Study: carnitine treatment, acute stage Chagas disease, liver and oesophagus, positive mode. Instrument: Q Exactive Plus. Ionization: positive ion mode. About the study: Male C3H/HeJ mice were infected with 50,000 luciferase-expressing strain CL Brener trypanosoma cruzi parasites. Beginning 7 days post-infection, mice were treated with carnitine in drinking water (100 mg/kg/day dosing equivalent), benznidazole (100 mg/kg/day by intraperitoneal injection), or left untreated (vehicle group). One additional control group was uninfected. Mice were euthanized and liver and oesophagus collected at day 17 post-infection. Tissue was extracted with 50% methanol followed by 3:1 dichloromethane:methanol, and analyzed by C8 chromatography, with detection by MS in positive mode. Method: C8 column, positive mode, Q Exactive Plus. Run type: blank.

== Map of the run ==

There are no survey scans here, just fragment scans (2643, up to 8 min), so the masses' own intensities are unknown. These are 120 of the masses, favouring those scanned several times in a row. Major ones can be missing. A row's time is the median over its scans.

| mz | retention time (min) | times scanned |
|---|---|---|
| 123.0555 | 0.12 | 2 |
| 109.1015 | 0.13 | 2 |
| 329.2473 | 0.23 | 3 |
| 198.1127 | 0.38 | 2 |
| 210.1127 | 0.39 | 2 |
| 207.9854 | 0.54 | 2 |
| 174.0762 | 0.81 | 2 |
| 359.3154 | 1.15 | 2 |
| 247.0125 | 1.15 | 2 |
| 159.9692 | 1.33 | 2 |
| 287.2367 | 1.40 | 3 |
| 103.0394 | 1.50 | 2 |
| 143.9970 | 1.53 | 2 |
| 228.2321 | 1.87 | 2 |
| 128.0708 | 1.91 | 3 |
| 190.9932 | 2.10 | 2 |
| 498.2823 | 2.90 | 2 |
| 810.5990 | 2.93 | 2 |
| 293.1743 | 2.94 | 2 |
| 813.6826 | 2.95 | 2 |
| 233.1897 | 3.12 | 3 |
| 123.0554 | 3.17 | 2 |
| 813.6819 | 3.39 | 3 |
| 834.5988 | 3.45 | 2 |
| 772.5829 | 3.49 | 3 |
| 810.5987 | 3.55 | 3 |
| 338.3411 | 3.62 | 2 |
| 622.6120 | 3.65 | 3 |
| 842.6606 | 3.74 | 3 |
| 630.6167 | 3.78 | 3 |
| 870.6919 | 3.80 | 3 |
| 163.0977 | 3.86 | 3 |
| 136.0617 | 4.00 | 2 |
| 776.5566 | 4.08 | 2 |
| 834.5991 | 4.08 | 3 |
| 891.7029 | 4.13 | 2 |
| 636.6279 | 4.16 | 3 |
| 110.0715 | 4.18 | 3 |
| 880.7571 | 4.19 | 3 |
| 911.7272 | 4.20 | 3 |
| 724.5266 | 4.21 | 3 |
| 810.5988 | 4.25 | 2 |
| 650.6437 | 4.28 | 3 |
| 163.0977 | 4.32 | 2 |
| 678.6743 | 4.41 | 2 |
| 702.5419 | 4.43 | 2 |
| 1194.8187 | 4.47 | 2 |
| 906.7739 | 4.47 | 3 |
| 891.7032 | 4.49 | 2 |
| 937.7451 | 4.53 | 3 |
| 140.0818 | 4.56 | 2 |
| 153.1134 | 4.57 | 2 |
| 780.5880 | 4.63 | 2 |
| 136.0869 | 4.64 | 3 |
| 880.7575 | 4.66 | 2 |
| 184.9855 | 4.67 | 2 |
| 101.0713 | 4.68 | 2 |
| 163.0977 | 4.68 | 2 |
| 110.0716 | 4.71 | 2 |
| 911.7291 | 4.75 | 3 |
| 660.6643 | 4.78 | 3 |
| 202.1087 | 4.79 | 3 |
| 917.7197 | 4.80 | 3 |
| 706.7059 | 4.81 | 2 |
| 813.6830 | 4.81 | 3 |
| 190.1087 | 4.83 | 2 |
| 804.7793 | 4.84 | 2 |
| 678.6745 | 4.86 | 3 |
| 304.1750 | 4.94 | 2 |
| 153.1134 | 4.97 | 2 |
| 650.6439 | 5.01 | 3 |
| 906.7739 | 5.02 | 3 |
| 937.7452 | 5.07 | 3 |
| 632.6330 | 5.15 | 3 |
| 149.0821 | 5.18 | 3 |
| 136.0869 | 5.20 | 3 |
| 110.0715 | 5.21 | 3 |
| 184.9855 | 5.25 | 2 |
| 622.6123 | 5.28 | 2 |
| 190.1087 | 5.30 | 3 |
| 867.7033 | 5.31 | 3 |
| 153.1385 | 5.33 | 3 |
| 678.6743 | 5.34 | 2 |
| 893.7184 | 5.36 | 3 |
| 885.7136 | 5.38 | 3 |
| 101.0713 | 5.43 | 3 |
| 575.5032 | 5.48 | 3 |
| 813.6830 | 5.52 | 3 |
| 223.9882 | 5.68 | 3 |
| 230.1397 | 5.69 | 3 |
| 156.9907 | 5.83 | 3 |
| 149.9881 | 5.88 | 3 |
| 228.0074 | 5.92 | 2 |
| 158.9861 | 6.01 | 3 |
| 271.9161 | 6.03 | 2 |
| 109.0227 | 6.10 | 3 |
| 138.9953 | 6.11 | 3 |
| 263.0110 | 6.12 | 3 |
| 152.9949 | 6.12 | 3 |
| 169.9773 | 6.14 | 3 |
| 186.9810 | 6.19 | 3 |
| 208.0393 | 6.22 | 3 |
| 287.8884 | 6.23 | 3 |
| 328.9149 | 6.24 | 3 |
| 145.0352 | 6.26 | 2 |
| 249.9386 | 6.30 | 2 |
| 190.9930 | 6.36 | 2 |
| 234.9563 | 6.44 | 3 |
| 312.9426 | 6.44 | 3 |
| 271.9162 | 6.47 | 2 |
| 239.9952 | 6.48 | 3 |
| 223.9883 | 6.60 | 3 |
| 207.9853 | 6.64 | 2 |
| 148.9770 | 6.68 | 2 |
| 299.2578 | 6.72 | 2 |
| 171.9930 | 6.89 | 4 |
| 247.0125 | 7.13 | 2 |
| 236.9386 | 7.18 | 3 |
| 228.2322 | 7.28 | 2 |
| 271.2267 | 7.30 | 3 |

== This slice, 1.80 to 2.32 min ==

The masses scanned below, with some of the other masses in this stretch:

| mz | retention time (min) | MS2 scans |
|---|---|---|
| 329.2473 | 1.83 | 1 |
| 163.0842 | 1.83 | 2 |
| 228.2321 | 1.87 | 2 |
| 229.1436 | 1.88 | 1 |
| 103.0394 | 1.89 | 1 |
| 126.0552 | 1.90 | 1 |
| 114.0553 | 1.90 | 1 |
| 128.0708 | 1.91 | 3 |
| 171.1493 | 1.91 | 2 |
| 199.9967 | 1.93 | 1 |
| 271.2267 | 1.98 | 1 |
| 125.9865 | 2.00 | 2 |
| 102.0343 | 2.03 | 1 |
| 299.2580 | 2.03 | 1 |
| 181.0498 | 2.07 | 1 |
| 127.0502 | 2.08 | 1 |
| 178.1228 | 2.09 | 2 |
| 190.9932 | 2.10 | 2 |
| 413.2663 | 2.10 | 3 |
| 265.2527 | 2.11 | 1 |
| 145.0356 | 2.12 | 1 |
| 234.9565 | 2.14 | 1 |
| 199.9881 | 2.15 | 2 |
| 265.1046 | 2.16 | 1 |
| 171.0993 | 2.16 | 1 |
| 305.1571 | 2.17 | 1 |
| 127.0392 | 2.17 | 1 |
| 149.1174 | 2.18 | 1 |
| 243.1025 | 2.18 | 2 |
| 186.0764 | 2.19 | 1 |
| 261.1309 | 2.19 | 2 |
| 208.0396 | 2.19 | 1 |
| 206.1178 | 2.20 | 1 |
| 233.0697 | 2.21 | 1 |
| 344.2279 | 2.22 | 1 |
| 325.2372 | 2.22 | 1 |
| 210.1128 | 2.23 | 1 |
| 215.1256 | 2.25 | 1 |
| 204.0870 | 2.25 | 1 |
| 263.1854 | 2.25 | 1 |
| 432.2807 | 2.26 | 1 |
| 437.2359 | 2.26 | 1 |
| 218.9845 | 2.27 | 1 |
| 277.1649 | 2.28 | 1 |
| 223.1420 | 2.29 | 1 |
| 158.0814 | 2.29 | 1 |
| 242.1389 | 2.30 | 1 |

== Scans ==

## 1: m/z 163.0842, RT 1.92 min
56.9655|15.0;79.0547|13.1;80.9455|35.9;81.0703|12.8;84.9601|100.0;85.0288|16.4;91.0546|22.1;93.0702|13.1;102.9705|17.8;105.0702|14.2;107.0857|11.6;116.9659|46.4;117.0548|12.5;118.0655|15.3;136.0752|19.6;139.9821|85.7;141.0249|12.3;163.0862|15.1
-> Low-mass fragments fit 117.0548 C5H9O3+, 93.0702 C7H9+, 81.0703 C6H9+, 79.0547 C6H7+. No formula scored well. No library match.

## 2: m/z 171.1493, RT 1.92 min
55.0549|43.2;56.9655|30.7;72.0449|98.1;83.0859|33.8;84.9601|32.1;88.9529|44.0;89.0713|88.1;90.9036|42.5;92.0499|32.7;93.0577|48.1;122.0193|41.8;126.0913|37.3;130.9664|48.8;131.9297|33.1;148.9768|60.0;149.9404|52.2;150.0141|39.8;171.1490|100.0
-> Best ion formula, uncertain: C9H19N2O+.

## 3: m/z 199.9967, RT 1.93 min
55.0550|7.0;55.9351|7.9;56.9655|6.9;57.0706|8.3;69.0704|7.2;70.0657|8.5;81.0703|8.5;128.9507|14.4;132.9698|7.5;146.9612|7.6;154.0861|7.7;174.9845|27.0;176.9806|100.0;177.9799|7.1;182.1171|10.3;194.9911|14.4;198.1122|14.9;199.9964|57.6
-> Reads as iron adduct ion (FeC2H9N4O2Na+).

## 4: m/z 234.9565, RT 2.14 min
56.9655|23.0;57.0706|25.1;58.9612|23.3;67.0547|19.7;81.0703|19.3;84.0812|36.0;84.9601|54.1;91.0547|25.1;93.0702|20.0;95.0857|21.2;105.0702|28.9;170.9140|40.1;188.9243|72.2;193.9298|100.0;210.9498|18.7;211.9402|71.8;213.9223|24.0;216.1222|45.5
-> Reads as iron adduct ion (FeC5H8N2O3Cl+). A better scan would help confirm this.

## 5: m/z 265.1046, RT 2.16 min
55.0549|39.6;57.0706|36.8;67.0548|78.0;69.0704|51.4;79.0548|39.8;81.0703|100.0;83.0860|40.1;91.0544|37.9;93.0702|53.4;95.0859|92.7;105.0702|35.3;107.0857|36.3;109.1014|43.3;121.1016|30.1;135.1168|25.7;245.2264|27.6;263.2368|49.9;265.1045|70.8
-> C12H18NaO5+; most likely C12H18O5 as [M+Na]+. No structure assigned.
Fragment ions:
55.0549 = C4H7+
57.0706 = C4H9+
67.0548 = C5H7+
69.0704 = C5H9+
79.0548 = C6H7+
81.0703 = C6H9+
83.0860 = C6H11+
91.0544 = C7H7+
93.0702 = C7H9+
95.0859 = C7H11+
105.0702 = C8H9+
107.0857 = C8H11+
109.1014 = C8H13+
121.1016 = C9H13+
135.1168 = C10H15+
265.1045 = precursor

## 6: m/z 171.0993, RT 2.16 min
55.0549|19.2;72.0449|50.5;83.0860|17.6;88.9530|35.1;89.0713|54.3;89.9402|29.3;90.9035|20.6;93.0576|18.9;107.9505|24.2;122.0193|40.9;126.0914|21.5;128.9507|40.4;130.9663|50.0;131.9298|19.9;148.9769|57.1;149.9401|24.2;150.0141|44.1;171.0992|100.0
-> Low-mass fragments fit 126.0914 C7H12NO+. No formula scored well. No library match.

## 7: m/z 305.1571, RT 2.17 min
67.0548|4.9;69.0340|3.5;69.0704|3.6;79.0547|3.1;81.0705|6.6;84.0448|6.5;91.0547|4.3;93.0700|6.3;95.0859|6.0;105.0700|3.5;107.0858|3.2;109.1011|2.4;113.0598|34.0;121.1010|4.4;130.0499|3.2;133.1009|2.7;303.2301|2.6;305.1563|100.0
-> Likely Hexaethylene glycol, OCCOCCOCCOCCOCCOCCO (C12H26O7, [M+Na]+). Another ion of the same compound would help confirm this.
Fragment ions:
67.0548 = C5H7+
69.0340 = C4H5O+
69.0704 = C5H9+
79.0547 = C6H7+
81.0705 = C6H9+
91.0547 = C7H7+
93.0700 = C7H9+
95.0859 = C7H11+
105.0700 = C8H9+
107.0858 = C8H11+
109.1011 = C8H13+
113.0598 = C6H9O2+
121.1010 = C9H13+
133.1009 = C10H13+
305.1563 = precursor

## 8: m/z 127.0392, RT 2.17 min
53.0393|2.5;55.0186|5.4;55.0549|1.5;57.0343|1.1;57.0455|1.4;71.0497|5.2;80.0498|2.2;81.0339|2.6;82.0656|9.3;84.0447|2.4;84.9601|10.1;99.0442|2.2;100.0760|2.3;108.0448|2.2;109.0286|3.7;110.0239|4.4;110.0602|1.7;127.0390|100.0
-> Best ion formula, uncertain: C6H7O3+.

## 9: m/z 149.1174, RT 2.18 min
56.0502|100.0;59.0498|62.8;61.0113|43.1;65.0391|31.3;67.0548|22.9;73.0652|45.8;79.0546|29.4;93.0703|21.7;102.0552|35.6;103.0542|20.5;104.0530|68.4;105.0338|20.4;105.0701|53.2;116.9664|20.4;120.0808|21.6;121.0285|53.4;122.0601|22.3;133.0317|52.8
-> Low-mass fragments fit 73.0652 C4H9O+, 59.0498 C3H7O+. No formula scored well. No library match.

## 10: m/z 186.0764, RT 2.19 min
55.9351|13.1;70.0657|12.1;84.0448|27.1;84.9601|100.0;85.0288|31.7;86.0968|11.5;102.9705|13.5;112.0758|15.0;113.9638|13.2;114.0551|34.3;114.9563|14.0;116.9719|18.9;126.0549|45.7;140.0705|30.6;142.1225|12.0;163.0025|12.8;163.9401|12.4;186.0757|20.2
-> Best ion formula, uncertain: C8H12NO4+.

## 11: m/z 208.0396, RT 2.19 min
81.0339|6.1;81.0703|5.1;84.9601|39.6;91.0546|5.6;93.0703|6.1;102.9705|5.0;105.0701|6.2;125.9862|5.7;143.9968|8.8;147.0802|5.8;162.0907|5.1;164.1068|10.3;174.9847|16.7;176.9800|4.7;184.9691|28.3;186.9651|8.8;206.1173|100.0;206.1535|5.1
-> Likely inorganic or metal-containing ion. A better scan would help confirm this.

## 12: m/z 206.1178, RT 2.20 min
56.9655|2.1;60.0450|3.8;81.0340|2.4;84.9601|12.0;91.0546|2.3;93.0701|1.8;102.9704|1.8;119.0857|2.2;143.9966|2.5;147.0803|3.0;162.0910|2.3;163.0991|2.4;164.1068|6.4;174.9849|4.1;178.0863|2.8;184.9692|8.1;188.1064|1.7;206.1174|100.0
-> Best ion formula, uncertain: C12H16NO2+.
Fragment ions:
60.0450 = C2H6NO+
81.0340 = C5H5O+
91.0546 = C7H7+
93.0701 = C7H9+
119.0857 = C9H11+ (loss of C3H5NO2)
147.0803 = C10H11O+ (loss of C2H5NO)
162.0910 = C10H12NO+ (loss of C2H4O)
163.0991 = C10H13NO+•
164.1068 = C10H14NO+ (loss of C2H2O)
178.0863 = C10H12NO2+ (loss of C2H4)
188.1064 = C12H14NO+ (loss of H2O)
206.1174 = precursor

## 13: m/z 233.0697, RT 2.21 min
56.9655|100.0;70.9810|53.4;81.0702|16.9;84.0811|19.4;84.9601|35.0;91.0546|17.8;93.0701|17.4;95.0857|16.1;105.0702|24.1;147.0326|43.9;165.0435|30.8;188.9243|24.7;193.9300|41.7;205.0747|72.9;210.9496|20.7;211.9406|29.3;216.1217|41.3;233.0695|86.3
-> Neutral losses: CO to 205.0747. Low-mass fragments fit 95.0857 C7H11+, 93.0701 C7H9+, 91.0546 C7H7+, 84.0811 C5H10N+, 81.0702 C6H9+. Possible markers: 91.0546 (benzyl or tropylium), 84.0811 (lysine or pipecolate immonium). No formula scored well. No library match.

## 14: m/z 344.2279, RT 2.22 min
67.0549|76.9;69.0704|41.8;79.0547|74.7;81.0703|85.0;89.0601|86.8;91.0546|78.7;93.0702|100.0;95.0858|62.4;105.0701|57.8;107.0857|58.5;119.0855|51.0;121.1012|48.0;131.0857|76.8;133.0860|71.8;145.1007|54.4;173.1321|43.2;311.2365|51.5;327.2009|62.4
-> Tentatively heptaethylene glycol, OCCOCCOCCOCCOCCOCCOCCO (C14H30O8, [M+NH4]+). Another ion of the same compound would help confirm this.
Fragment ions:
67.0549 = C5H7+
69.0704 = C5H9+
79.0547 = C6H7+
81.0703 = C6H9+
89.0601 = C4H9O2+
91.0546 = C7H7+
93.0702 = C7H9+
95.0858 = C7H11+
105.0701 = C8H9+
107.0857 = C8H11+
119.0855 = C9H11+
121.1012 = C9H13+
131.0857 = C10H11+
133.0860 = C6H13O3+
145.1007 = C11H13+
173.1321 = C13H17+
327.2009 = C14H31O8+ (loss of NH3)

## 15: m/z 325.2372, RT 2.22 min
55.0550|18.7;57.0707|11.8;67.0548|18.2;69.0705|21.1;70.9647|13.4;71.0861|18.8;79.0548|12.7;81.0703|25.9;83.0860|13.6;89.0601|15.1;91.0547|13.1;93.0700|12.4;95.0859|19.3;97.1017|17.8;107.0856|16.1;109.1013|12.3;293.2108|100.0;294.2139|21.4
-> A weak lead: FA 18:3;O2 methyl ester, C19H32O4, [M+H]+.
Fragment ions:
55.0550 = C4H7+
57.0707 = C4H9+
67.0548 = C5H7+
69.0705 = C5H9+
71.0861 = C5H11+
79.0548 = C6H7+
81.0703 = C6H9+
83.0860 = C6H11+
91.0547 = C7H7+
93.0700 = C7H9+
95.0859 = C7H11+
97.1017 = C7H13+
107.0856 = C8H11+
109.1013 = C8H13+
293.2108 = C18H29O3+ (loss of CH4O)

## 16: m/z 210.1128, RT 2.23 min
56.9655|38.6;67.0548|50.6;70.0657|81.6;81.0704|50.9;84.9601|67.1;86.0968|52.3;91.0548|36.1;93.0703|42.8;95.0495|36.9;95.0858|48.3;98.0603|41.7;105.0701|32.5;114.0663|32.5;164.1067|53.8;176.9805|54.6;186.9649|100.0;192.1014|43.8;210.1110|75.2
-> Neutral losses: CH2O2 to 164.1067, C5H7NO3 to 81.0704. Low-mass fragments fit 105.0701 C8H9+, 98.0603 C5H8NO+, 95.0858 C7H11+, 95.0495 C6H7O+, 93.0703 C7H9+, 91.0548 C7H7+, 86.0968 C5H12N+, 81.0704 C6H9+, 70.0657 C4H8N+, 67.0548 C5H7+. Possible markers: 91.0548 (benzyl or tropylium), 86.0968 (leucine or isoleucine immonium), 70.0657 (proline immonium). No formula scored well. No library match.

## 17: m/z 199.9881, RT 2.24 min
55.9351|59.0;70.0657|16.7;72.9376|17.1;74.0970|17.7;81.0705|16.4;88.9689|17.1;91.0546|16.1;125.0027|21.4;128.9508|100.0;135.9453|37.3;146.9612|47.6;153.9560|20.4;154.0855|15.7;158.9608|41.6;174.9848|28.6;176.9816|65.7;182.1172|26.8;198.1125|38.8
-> Likely inorganic or metal-containing ion.

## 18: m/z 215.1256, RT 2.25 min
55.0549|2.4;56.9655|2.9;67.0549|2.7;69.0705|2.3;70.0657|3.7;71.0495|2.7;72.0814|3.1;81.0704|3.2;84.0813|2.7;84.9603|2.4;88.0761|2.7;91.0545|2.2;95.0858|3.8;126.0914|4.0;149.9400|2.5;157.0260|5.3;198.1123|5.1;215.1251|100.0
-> Low-mass fragments fit 84.0813 C5H10N+, 72.0814 C4H10N+, 70.0657 C4H8N+. Possible markers: 84.0813 (lysine or pipecolate immonium), 70.0657 (proline immonium). No formula scored well. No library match.

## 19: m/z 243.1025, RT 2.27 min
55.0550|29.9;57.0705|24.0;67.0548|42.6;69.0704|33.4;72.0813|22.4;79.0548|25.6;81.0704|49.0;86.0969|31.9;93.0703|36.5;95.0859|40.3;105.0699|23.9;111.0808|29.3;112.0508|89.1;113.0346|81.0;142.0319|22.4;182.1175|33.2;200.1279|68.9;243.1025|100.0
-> Low-mass fragments fit 112.0508 C4H6N3O+, 111.0808 C7H11O+, 105.0699 C8H9+, 95.0859 C7H11+, 93.0703 C7H9+, 86.0969 C5H12N+, 81.0704 C6H9+, 79.0548 C6H7+, 72.0813 C4H10N+, 69.0704 C5H9+, 67.0548 C5H7+, 57.0705 C4H9+, 55.0550 C4H7+. Possible markers: 86.0969 (leucine or isoleucine immonium). No formula scored well. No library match.

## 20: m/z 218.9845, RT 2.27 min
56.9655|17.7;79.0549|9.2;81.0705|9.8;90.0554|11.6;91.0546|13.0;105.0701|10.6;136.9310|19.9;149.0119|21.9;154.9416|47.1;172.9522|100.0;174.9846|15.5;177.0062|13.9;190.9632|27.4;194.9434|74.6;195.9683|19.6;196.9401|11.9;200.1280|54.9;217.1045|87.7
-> Likely inorganic or metal-containing ion. A better scan would help confirm this.

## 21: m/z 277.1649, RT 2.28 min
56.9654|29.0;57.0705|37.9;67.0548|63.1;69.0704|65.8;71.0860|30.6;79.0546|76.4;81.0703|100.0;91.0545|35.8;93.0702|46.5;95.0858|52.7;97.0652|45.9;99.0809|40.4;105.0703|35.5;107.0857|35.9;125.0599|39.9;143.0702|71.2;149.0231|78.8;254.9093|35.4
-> Low-mass fragments fit 99.0809 C6H11O+, 97.0652 C6H9O+, 95.0858 C7H11+, 81.0703 C6H9+, 71.0860 C5H11+, 69.0704 C5H9+, 67.0548 C5H7+, 57.0705 C4H9+. No formula scored well. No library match.

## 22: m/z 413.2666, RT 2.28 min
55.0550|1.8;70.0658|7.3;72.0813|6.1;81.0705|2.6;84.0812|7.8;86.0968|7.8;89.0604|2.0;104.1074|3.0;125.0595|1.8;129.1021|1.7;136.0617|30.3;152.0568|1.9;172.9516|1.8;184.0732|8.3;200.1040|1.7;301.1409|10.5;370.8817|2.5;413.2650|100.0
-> Low-mass fragments fit 104.1074 C5H14NO+, 89.0604 C4H9O2+, 86.0968 C5H12N+, 84.0812 C5H10N+, 81.0705 C6H9+, 72.0813 C4H10N+, 70.0658 C4H8N+, 55.0550 C4H7+. Possible markers: 84.0812 (lysine or pipecolate immonium), 70.0658 (proline immonium). No formula scored well. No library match.

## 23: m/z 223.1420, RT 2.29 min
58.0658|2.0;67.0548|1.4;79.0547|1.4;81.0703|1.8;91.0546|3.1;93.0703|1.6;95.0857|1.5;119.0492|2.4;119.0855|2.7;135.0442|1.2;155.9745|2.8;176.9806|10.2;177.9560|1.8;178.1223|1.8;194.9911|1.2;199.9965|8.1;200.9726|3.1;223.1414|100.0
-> Low-mass fragments fit 95.0857 C7H11+, 81.0703 C6H9+, 67.0548 C5H7+, 58.0658 C3H8N+. No formula scored well. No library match.

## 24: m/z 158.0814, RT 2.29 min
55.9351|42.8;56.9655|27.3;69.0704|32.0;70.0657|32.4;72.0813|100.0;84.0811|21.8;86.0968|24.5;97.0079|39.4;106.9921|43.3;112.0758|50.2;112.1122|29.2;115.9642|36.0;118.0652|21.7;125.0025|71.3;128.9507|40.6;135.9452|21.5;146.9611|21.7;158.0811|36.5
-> The ion is C7H12NO3+. Much of the strong signal is not assigned to this ion.

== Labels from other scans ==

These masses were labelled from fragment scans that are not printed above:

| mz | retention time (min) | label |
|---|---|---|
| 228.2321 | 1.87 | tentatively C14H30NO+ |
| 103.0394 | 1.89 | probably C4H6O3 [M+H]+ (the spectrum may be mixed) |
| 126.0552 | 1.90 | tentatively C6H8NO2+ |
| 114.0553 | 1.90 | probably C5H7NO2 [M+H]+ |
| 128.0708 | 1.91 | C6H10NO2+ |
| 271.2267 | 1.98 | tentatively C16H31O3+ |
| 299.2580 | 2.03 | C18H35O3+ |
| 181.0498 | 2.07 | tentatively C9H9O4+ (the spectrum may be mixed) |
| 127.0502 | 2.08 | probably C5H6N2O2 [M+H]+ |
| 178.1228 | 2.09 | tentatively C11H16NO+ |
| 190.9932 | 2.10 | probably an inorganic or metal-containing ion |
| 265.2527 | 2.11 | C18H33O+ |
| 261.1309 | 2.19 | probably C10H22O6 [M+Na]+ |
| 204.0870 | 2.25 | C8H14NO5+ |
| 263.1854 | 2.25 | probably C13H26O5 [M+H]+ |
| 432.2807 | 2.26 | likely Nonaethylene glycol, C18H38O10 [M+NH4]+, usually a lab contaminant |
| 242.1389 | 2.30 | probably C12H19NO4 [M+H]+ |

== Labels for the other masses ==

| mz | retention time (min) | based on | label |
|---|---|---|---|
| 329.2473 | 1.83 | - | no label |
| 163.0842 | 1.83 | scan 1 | no label |
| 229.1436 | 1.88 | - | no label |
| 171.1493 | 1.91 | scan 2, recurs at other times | tentatively C9H19N2O+ (perhaps background, or a peak's tail) |
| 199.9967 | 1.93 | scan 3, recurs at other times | probably an iron adduct ion (perhaps background, or a peak's tail) |
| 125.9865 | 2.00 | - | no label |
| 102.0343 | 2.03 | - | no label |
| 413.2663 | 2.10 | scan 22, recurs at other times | no label (perhaps background, or a peak's tail) |
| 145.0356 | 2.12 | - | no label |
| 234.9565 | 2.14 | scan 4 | probably an iron adduct ion |
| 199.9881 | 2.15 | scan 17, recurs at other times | probably an inorganic or metal-containing ion (perhaps background, or a peak's tail) |
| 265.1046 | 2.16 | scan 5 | probably C12H18O5 [M+Na]+ |
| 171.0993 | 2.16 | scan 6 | no label |
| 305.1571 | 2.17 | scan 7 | likely Hexaethylene glycol, C12H26O7 [M+Na]+, usually a lab contaminant |
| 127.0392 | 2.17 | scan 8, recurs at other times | tentatively C6H7O3+ (perhaps background, or a peak's tail) |
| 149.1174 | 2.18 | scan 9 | no label |
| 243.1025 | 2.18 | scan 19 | no label |
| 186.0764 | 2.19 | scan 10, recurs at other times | tentatively C8H12NO4+ (perhaps background, or a peak's tail) |
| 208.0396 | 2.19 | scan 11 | probably an inorganic or metal-containing ion |
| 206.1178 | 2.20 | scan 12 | tentatively C12H16NO2+ |
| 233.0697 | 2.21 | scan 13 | no label |
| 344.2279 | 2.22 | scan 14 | tentatively heptaethylene glycol, C14H30O8 [M+NH4]+, usually a lab contaminant |
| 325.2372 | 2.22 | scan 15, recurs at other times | tentatively FA 18:3;O2 methyl ester, C19H32O4 [M+H]+ (perhaps background, or a peak's tail) |
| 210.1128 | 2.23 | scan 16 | no label |
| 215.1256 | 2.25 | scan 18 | no label |
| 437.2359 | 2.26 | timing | probably [M+Na]+ of the molecule that gives 432.2807 (likely Nonaethylene glycol), usually a lab contaminant |
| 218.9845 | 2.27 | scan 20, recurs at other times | probably an inorganic or metal-containing ion (perhaps background, or a peak's tail) |
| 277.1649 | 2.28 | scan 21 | no label |
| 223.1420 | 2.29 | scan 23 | no label |
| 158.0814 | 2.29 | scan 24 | probably C7H12NO3+ (the spectrum may be mixed) |

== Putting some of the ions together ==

- At 2.26 min, 2 masses probably come from one molecule, likely Nonaethylene glycol (C18H38O10), usually a lab contaminant: 432.2807 [M+NH4]+ and 437.2359 [M+Na]+.